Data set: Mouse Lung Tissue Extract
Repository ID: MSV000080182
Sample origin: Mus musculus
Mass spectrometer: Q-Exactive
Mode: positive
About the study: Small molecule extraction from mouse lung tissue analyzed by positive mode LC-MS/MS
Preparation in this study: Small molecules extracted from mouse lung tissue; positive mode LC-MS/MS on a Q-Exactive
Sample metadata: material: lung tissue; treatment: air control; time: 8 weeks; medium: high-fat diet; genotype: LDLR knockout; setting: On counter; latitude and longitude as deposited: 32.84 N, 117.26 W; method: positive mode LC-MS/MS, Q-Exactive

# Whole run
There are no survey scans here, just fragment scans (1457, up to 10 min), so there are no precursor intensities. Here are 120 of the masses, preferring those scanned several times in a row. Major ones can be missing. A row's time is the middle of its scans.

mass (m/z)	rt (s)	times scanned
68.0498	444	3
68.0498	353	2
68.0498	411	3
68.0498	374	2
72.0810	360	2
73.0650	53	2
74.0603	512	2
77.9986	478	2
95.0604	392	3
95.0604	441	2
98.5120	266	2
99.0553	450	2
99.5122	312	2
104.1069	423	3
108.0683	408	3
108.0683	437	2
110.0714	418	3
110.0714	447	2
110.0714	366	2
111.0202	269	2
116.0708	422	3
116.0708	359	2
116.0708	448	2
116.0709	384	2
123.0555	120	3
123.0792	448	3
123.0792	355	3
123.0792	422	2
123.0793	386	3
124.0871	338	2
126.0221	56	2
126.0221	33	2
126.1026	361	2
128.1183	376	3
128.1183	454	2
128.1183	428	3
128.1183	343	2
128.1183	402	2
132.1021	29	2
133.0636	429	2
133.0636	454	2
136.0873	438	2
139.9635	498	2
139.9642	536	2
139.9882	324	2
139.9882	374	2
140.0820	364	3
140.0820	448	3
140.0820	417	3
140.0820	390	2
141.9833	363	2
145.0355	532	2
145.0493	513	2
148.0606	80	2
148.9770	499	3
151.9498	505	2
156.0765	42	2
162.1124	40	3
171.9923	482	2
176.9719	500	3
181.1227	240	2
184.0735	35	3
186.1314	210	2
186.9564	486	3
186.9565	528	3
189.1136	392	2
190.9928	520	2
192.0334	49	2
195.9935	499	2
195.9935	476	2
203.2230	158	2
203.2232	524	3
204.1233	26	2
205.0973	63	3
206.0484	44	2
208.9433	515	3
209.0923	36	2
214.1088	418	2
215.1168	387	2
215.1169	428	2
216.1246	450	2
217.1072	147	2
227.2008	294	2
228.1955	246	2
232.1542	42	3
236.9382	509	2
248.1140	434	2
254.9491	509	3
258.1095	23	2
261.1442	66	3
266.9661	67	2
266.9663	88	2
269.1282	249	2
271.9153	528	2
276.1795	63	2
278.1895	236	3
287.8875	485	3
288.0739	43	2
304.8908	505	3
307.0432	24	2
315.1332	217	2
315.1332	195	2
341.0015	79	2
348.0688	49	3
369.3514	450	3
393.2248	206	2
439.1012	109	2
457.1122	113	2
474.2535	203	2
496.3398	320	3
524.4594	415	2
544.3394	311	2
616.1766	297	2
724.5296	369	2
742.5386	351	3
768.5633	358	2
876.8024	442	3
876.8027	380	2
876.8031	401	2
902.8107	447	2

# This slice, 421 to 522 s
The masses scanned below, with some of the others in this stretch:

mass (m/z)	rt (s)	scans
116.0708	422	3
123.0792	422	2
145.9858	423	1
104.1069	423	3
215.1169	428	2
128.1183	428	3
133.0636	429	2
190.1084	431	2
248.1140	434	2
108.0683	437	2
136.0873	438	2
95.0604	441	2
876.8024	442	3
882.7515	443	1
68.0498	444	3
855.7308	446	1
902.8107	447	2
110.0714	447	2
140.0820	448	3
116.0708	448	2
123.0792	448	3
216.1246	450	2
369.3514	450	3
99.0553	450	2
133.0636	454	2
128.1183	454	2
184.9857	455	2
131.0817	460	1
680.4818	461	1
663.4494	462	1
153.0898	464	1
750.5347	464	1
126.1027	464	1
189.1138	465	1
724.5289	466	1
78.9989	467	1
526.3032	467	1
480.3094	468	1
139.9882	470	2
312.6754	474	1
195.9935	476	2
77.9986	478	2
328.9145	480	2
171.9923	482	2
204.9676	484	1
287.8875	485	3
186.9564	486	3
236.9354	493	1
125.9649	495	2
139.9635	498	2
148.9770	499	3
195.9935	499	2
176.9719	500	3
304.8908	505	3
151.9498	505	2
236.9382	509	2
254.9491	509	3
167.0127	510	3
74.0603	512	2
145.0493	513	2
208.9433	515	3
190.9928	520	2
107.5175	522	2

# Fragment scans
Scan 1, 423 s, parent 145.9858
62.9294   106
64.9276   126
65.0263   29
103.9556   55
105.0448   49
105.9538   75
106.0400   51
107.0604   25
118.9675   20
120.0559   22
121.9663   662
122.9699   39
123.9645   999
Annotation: Reads as inorganic or metal-containing ion.

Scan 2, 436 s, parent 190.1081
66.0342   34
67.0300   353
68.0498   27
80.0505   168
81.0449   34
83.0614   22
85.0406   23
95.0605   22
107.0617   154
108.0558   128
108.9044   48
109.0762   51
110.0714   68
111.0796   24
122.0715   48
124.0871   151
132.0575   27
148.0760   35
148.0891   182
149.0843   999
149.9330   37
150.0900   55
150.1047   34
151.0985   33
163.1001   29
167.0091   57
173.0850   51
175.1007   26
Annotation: The ion is C9H12N5+. Some main peaks are unassigned, so the spectrum may be mixed.

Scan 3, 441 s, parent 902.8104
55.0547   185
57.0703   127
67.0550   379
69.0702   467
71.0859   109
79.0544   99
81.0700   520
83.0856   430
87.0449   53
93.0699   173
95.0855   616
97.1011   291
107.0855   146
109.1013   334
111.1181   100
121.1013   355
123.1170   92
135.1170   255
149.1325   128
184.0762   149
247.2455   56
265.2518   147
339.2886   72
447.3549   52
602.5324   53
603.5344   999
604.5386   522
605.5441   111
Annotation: C57H108NO6+; most likely C57H104O6 as [M+NH4]+. No structure assigned.
Peaks: m/z 603.5344 C39H71O4+; m/z 602.5324 C35H72NO6+; m/z 339.2886 C21H39O3+; m/z 265.2518 C18H33O+; m/z 184.0762 C12H10NO+; m/z 149.1325 C11H17+; m/z 135.1170 C10H15+; m/z 123.1170 C9H15+; m/z 121.1013 C9H13+; m/z 109.1013 C8H13+; m/z 107.0855 C8H11+; m/z 97.1011 C7H13+; m/z 95.0855 C7H11+; m/z 93.0699 C7H9+; m/z 87.0449 C4H7O2+; m/z 83.0856 C6H11+; m/z 81.0700 C6H9+; m/z 79.0544 C6H7+; m/z 71.0859 C5H11+; m/z 69.0702 C5H9+; m/z 67.0550 C5H7+; m/z 57.0703 C4H9+; m/z 55.0547 C4H7+

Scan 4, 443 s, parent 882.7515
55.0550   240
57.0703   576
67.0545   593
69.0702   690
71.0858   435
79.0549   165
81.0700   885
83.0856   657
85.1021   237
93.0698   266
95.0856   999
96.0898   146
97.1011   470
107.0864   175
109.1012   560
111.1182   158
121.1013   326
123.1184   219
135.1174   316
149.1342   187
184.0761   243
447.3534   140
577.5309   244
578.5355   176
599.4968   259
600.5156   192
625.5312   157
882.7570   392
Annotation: Tentative composition C56H100NO6+.
Peaks: m/z 882.7570 precursor; m/z 600.5156 C39H68O4+•; m/z 577.5309 C41H69O+; m/z 184.0761 C12H10NO+; m/z 135.1174 C10H15+; m/z 121.1013 C9H13+; m/z 109.1012 C8H13+; m/z 107.0864 C8H11+; m/z 97.1011 C7H13+; m/z 95.0856 C7H11+; m/z 93.0698 C7H9+; m/z 85.1021 C6H13+; m/z 83.0856 C6H11+; m/z 81.0700 C6H9+; m/z 79.0549 C6H7+; m/z 71.0858 C5H11+; m/z 69.0702 C5H9+; m/z 67.0545 C5H7+; m/z 57.0703 C4H9+; m/z 55.0550 C4H7+

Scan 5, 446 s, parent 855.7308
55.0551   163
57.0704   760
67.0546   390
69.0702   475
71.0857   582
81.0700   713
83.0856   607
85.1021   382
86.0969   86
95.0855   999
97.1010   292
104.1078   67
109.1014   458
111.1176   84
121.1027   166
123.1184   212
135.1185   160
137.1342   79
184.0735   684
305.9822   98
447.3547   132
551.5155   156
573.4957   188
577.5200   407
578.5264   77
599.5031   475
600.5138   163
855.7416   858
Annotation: Lipid: SM 45:2;O2 (C50H99N2O6P, [M+H]+). Only the total of carbons and double bonds is known.
Peaks: m/z 855.7416 precursor; m/z 600.5138 C35H71NO4P+; m/z 578.5264 C33H73NO4P+; m/z 551.5155 C34H67N2O3+; m/z 184.0735 C5H15NO4P+; m/z 111.1176 C8H15+; m/z 109.1014 C8H13+; m/z 104.1078 C5H14NO+; m/z 97.1010 C7H13+; m/z 95.0855 C7H11+; m/z 86.0969 C5H12N+; m/z 85.1021 C6H13+; m/z 83.0856 C6H11+; m/z 81.0700 C6H9+; m/z 71.0857 C5H11+; m/z 69.0702 C5H9+; m/z 67.0546 C5H7+; m/z 57.0704 C4H9+; m/z 55.0551 C4H7+

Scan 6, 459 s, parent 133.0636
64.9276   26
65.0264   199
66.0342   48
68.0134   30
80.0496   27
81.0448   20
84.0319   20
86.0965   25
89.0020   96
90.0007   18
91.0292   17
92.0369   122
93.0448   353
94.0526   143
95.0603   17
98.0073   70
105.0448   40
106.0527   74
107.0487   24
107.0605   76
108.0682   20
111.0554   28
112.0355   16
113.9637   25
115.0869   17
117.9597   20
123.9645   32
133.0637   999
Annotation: Mass differences fit HCN to 106.0527. Low-mass fragments fit 105.0448 C6H5N2+, 93.0448 C5H5N2+, 86.0965 C5H12N+, 66.0342 C4H4N+. No formula scored well. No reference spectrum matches.

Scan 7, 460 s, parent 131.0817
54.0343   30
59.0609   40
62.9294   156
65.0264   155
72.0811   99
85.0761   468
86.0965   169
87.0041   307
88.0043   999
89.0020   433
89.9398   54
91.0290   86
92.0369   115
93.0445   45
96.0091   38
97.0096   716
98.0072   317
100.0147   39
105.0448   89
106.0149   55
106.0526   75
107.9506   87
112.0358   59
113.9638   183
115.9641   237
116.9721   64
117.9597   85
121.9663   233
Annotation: Tentative composition C5H11N2O2+. Some main peaks are unassigned, so the spectrum may be mixed.

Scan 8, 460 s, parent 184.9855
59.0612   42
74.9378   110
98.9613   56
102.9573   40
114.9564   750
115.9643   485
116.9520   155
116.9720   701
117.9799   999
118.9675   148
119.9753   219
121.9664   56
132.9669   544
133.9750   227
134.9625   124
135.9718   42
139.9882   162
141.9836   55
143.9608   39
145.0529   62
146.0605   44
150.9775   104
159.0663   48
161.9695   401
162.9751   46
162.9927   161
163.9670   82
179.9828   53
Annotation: Reads as inorganic or metal-containing ion.

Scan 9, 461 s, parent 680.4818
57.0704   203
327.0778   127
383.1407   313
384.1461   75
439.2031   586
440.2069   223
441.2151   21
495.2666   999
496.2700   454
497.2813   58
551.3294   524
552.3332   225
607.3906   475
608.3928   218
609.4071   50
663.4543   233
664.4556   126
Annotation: [M+NH4]+ of C42H63O4P, probably Tris(2,4-di-tert-butylphenyl)phosphate, CC(C)(C)c1ccc(OP(=O)(Oc2ccc(C(C)(C)C)cc2C(C)(C)C)Oc2ccc(C(C)(C)C)cc2C(C)(C)C)c(C(C)(C)C)c1. Class: Organic phosphoric acids and derivatives.
Ranked candidates for C42H63O4P [M+NH4]+: Tris(2,4-di-tert-butylphenyl)phosphate, CC(C)(C)c1ccc(OP(=O)(Oc2ccc(C(C)(C)C)cc2C(C)(C)C)Oc2ccc(C(C)(C)C)cc2C(C)(C)C)c(C(C)(C)C)c1, p=86%; other, p=14%
Peaks: m/z 663.4543 C42H64O4P+ (loss of NH3); m/z 609.4071 C38H58O4P+ (loss of C4H9N); m/z 607.3906 C38H56O4P+ (loss of C4H11N); m/z 551.3294 C34H48O4P+ (loss of C8H19N); m/z 497.2813 C30H42O4P+ (loss of C12H25N); m/z 495.2666 C30H40O4P+ (loss of C12H27N); m/z 439.2031 C26H32O4P+; m/z 383.1407 C22H24O4P+; m/z 327.0778 C18H16O4P+; m/z 57.0704 C4H9+ (piece *C(C)(C)C)

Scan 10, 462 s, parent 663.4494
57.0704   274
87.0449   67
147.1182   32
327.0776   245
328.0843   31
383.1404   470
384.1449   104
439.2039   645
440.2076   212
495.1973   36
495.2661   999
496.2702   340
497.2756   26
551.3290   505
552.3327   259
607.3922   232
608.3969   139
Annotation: [M+H]+ of Tris(2,4-di-tert-butylphenyl)phosphate (C42H63O4P); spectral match. C(C)(C)(C)c1cc(C(C)(C)C)ccc1OP(=O)(Oc1ccc(C(C)(C)C)cc1C(C)(C)C)Oc1ccc(C(C)(C)C)cc1C(C)(C)C.
Peaks: m/z 608.3969 C38H57O4P+•; m/z 607.3922 C38H56O4P+ (loss of C4H8); m/z 551.3290 C34H48O4P+ (loss of C8H16); m/z 495.2661 C30H40O4P+ (loss of C12H24); m/z 439.2039 C26H32O4P+; m/z 383.1404 C22H24O4P+; m/z 327.0776 C18H16O4P+

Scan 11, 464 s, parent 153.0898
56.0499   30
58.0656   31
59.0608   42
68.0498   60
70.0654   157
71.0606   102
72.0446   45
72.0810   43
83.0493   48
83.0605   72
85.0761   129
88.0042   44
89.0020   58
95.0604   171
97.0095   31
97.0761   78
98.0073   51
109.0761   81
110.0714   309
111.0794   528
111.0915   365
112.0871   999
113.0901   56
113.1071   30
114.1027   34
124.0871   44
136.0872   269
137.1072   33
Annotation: Mass differences fit C2H2O to 111.0794. Low-mass fragments fit 111.0915 C6H11N2+, 109.0761 C6H9N2+, 97.0761 C5H9N2+, 95.0604 C5H7N2+, 85.0761 C4H9N2+, 83.0605 C4H7N2+. No formula scored well. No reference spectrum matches.

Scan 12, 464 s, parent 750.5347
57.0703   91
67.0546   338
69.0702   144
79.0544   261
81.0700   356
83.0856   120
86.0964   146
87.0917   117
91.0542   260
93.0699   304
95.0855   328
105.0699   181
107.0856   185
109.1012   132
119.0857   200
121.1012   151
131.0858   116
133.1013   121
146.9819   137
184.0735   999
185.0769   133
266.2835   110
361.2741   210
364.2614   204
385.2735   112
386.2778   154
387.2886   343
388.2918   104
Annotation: Low-mass fragments fit 133.1013 C10H13+, 131.0858 C10H11+, 121.1012 C9H13+, 119.0857 C9H11+, 109.1012 C8H13+, 107.0856 C8H11+, 105.0699 C8H9+, 95.0855 C7H11+, 93.0699 C7H9+, 91.0542 C7H7+, 87.0917 C4H11N2+, 86.0964 C5H12N+, 83.0856 C6H11+, 81.0700 C6H9+, 79.0544 C6H7+, 69.0702 C5H9+, 67.0546 C5H7+, 57.0703 C4H9+. Possible markers: 91.0542 (benzyl or tropylium). No formula scored well. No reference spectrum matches.

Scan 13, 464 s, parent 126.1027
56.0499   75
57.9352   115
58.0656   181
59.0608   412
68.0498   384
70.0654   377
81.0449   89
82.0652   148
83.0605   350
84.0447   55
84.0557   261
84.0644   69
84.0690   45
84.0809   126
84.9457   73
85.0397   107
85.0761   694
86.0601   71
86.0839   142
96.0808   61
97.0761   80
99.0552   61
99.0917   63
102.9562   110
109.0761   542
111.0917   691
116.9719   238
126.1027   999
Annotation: The ion is C6H12N3+.
Peaks: m/z 126.1027 precursor; m/z 109.0761 C6H9N2+ (loss of NH3); m/z 99.0917 C5H11N2+ (loss of HCN); m/z 97.0761 C5H9N2+ (loss of CH3N); m/z 85.0761 C4H9N2+ (loss of C2H3N); m/z 84.0809 C5H10N+ (loss of CH2N2); m/z 84.0557 C3H6N3+ (loss of C3H6); m/z 83.0605 C4H7N2+ (loss of C2H5N); m/z 82.0652 C5H8N+ (loss of CH4N2); m/z 81.0449 C4H5N2+ (loss of C2H7N); m/z 70.0654 C4H8N+ (loss of C2H4N2); m/z 68.0498 C4H6N+ (loss of C2H6N2); m/z 59.0608 C2H7N2+ (loss of C4H5N); m/z 58.0656 C3H8N+ (loss of C3H4N2); m/z 56.0499 C3H6N+ (loss of C3H6N2)

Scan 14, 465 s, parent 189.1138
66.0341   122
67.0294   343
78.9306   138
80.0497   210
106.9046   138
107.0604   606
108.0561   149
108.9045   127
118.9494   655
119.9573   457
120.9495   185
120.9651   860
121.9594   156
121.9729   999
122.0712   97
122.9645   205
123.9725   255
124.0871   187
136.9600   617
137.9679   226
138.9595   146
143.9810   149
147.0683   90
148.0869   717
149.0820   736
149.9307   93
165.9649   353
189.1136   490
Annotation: Tentative composition C10H13N4+. This spectrum alone may not be enough to confirm it. Some main peaks are unassigned, so the spectrum may be mixed.

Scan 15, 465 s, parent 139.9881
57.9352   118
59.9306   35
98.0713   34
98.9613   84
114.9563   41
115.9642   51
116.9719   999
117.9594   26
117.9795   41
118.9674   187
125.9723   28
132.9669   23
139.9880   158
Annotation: Reads as inorganic or metal-containing ion.

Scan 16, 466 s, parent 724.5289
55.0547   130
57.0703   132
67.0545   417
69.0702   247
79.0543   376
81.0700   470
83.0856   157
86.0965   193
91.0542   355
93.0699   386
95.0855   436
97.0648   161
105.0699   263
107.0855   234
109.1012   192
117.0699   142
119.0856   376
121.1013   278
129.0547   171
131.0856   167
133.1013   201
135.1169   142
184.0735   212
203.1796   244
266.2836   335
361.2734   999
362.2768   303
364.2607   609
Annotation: The ion is C41H75NO7P+.
Peaks: m/z 364.2607 C18H39NO4P+; m/z 361.2734 C23H37O3+; m/z 266.2836 C18H36N+; m/z 203.1796 C15H23+; m/z 184.0735 C5H15NO4P+; m/z 135.1169 C10H15+; m/z 133.1013 C10H13+; m/z 131.0856 C10H11+; m/z 129.0547 C6H9O3+; m/z 121.1013 C9H13+; m/z 119.0856 C9H11+; m/z 117.0699 C9H9+; m/z 109.1012 C8H13+; m/z 107.0855 C8H11+; m/z 105.0699 C8H9+; m/z 97.0648 C6H9O+; m/z 95.0855 C7H11+; m/z 93.0699 C7H9+; m/z 91.0542 C7H7+; m/z 86.0965 C5H12N+; m/z 83.0856 C6H11+; m/z 81.0700 C6H9+; m/z 79.0543 C6H7+; m/z 69.0702 C5H9+; m/z 67.0545 C5H7+; m/z 57.0703 C4H9+; m/z 55.0547 C4H7+

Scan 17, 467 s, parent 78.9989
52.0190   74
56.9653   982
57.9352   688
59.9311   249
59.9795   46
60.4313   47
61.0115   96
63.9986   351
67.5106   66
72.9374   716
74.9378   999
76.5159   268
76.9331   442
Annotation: Reads as inorganic or metal-containing ion.

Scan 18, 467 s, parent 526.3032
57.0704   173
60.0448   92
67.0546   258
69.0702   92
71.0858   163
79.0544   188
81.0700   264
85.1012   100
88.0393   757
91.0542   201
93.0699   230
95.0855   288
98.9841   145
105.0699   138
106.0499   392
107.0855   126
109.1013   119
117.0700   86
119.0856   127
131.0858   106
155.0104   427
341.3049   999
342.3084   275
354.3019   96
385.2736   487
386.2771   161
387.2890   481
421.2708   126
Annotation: Low-mass fragments fit 131.0858 C10H11+, 119.0856 C9H11+, 117.0700 C9H9+, 109.1013 C8H13+, 107.0855 C8H11+, 106.0499 C3H8NO3+, 105.0699 C8H9+, 95.0855 C7H11+, 93.0699 C7H9+, 91.0542 C7H7+, 88.0393 C3H6NO2+, 85.1012 C6H13+, 81.0700 C6H9+, 79.0544 C6H7+, 71.0858 C5H11+, 69.0702 C5H9+, 67.0546 C5H7+, 60.0448 C2H6NO+, 57.0704 C4H9+. Possible markers: 91.0542 (benzyl or tropylium). No formula scored well. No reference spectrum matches.

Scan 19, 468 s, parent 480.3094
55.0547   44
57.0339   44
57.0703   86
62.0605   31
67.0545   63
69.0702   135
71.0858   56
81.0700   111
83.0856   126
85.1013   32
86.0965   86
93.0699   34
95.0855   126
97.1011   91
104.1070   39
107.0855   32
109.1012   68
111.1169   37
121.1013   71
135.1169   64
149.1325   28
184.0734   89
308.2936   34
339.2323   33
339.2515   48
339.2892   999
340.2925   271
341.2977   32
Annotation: The ion is C23H47NO7P+.
Peaks: m/z 339.2892 C21H39O3+ (loss of C2H8NO4P); m/z 339.2515 C20H35O4+; m/z 184.0734 C5H15NO4P+; m/z 135.1169 C10H15+; m/z 121.1013 C9H13+; m/z 109.1012 C8H13+; m/z 97.1011 C7H13+; m/z 95.0855 C7H11+; m/z 86.0965 C5H12N+; m/z 83.0856 C6H11+; m/z 81.0700 C6H9+; m/z 71.0858 C5H11+; m/z 69.0702 C5H9+; m/z 67.0545 C5H7+; m/z 57.0703 C4H9+; m/z 57.0339 C3H5O+; m/z 55.0547 C4H7+

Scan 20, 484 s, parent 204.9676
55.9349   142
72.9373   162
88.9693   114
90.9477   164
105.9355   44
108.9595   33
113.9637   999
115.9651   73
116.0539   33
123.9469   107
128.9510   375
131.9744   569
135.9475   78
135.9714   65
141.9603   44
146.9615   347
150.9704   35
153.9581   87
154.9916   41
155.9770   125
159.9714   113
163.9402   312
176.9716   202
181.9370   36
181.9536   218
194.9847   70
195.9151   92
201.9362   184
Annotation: Reads as inorganic or metal-containing ion.

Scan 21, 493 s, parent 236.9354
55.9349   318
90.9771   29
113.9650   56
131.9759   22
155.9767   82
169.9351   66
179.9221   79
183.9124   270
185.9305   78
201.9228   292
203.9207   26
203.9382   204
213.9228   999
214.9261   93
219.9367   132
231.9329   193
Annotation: Reads as inorganic or metal-containing ion.

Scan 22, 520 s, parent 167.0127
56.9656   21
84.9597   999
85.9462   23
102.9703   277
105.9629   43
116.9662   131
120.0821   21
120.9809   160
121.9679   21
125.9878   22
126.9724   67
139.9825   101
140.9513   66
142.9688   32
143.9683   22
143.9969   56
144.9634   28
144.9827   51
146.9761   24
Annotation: Reads as inorganic or metal-containing ion.

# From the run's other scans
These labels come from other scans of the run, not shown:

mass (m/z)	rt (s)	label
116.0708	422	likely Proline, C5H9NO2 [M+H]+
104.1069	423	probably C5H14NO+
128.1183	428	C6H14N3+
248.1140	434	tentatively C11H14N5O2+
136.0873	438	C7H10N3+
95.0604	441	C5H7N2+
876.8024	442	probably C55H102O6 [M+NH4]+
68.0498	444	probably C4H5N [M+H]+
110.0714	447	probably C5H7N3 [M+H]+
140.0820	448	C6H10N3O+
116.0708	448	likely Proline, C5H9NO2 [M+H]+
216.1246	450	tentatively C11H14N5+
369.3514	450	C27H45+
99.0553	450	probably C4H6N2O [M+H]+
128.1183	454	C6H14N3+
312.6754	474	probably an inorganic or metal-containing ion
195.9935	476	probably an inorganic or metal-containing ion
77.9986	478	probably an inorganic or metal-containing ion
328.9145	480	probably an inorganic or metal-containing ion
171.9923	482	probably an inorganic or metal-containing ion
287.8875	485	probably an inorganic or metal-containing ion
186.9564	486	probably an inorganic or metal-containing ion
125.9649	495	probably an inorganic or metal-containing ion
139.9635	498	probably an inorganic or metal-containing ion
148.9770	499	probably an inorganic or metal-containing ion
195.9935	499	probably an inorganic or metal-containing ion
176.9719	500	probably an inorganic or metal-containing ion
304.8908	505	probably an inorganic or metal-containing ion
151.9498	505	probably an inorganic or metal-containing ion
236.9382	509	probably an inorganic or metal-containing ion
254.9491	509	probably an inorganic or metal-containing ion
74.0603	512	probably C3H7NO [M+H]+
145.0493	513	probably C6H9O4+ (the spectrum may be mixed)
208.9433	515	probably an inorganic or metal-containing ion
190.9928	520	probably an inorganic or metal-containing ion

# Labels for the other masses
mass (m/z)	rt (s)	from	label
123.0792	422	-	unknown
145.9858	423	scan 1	probably an inorganic or metal-containing ion
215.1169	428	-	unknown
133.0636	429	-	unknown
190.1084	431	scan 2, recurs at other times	probably C9H12N5+ (the spectrum may be mixed) (perhaps background, or a peak's tail)
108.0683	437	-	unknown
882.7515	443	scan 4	tentatively C56H100NO6+
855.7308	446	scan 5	SM 45:2;O2, C50H99N2O6P [M+H]+
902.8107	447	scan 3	probably C57H104O6 [M+NH4]+
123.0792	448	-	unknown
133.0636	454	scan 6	unknown
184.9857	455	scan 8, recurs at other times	probably an inorganic or metal-containing ion (perhaps background, or a peak's tail)
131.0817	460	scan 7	tentatively C5H11N2O2+ (the spectrum may be mixed)
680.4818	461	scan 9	likely Tris(2,4-di-tert-butylphenyl)phosphate, C42H63O4P [M+NH4]+, usually a lab contaminant
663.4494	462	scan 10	putatively Tris(2,4-di-tert-butylphenyl)phosphate, C42H63O4P [M+H]+, usually a lab contaminant
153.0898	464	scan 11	unknown
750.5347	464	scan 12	unknown
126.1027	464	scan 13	C6H12N3+
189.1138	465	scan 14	tentatively C10H13N4+ (the spectrum may be mixed)
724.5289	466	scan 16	C41H75NO7P+
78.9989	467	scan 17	probably an inorganic or metal-containing ion
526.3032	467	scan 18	unknown
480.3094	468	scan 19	C23H47NO7P+
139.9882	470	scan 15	probably an inorganic or metal-containing ion
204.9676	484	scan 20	probably an inorganic or metal-containing ion
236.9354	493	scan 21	probably an inorganic or metal-containing ion
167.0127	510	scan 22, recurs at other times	probably an inorganic or metal-containing ion (perhaps background, or a peak's tail)
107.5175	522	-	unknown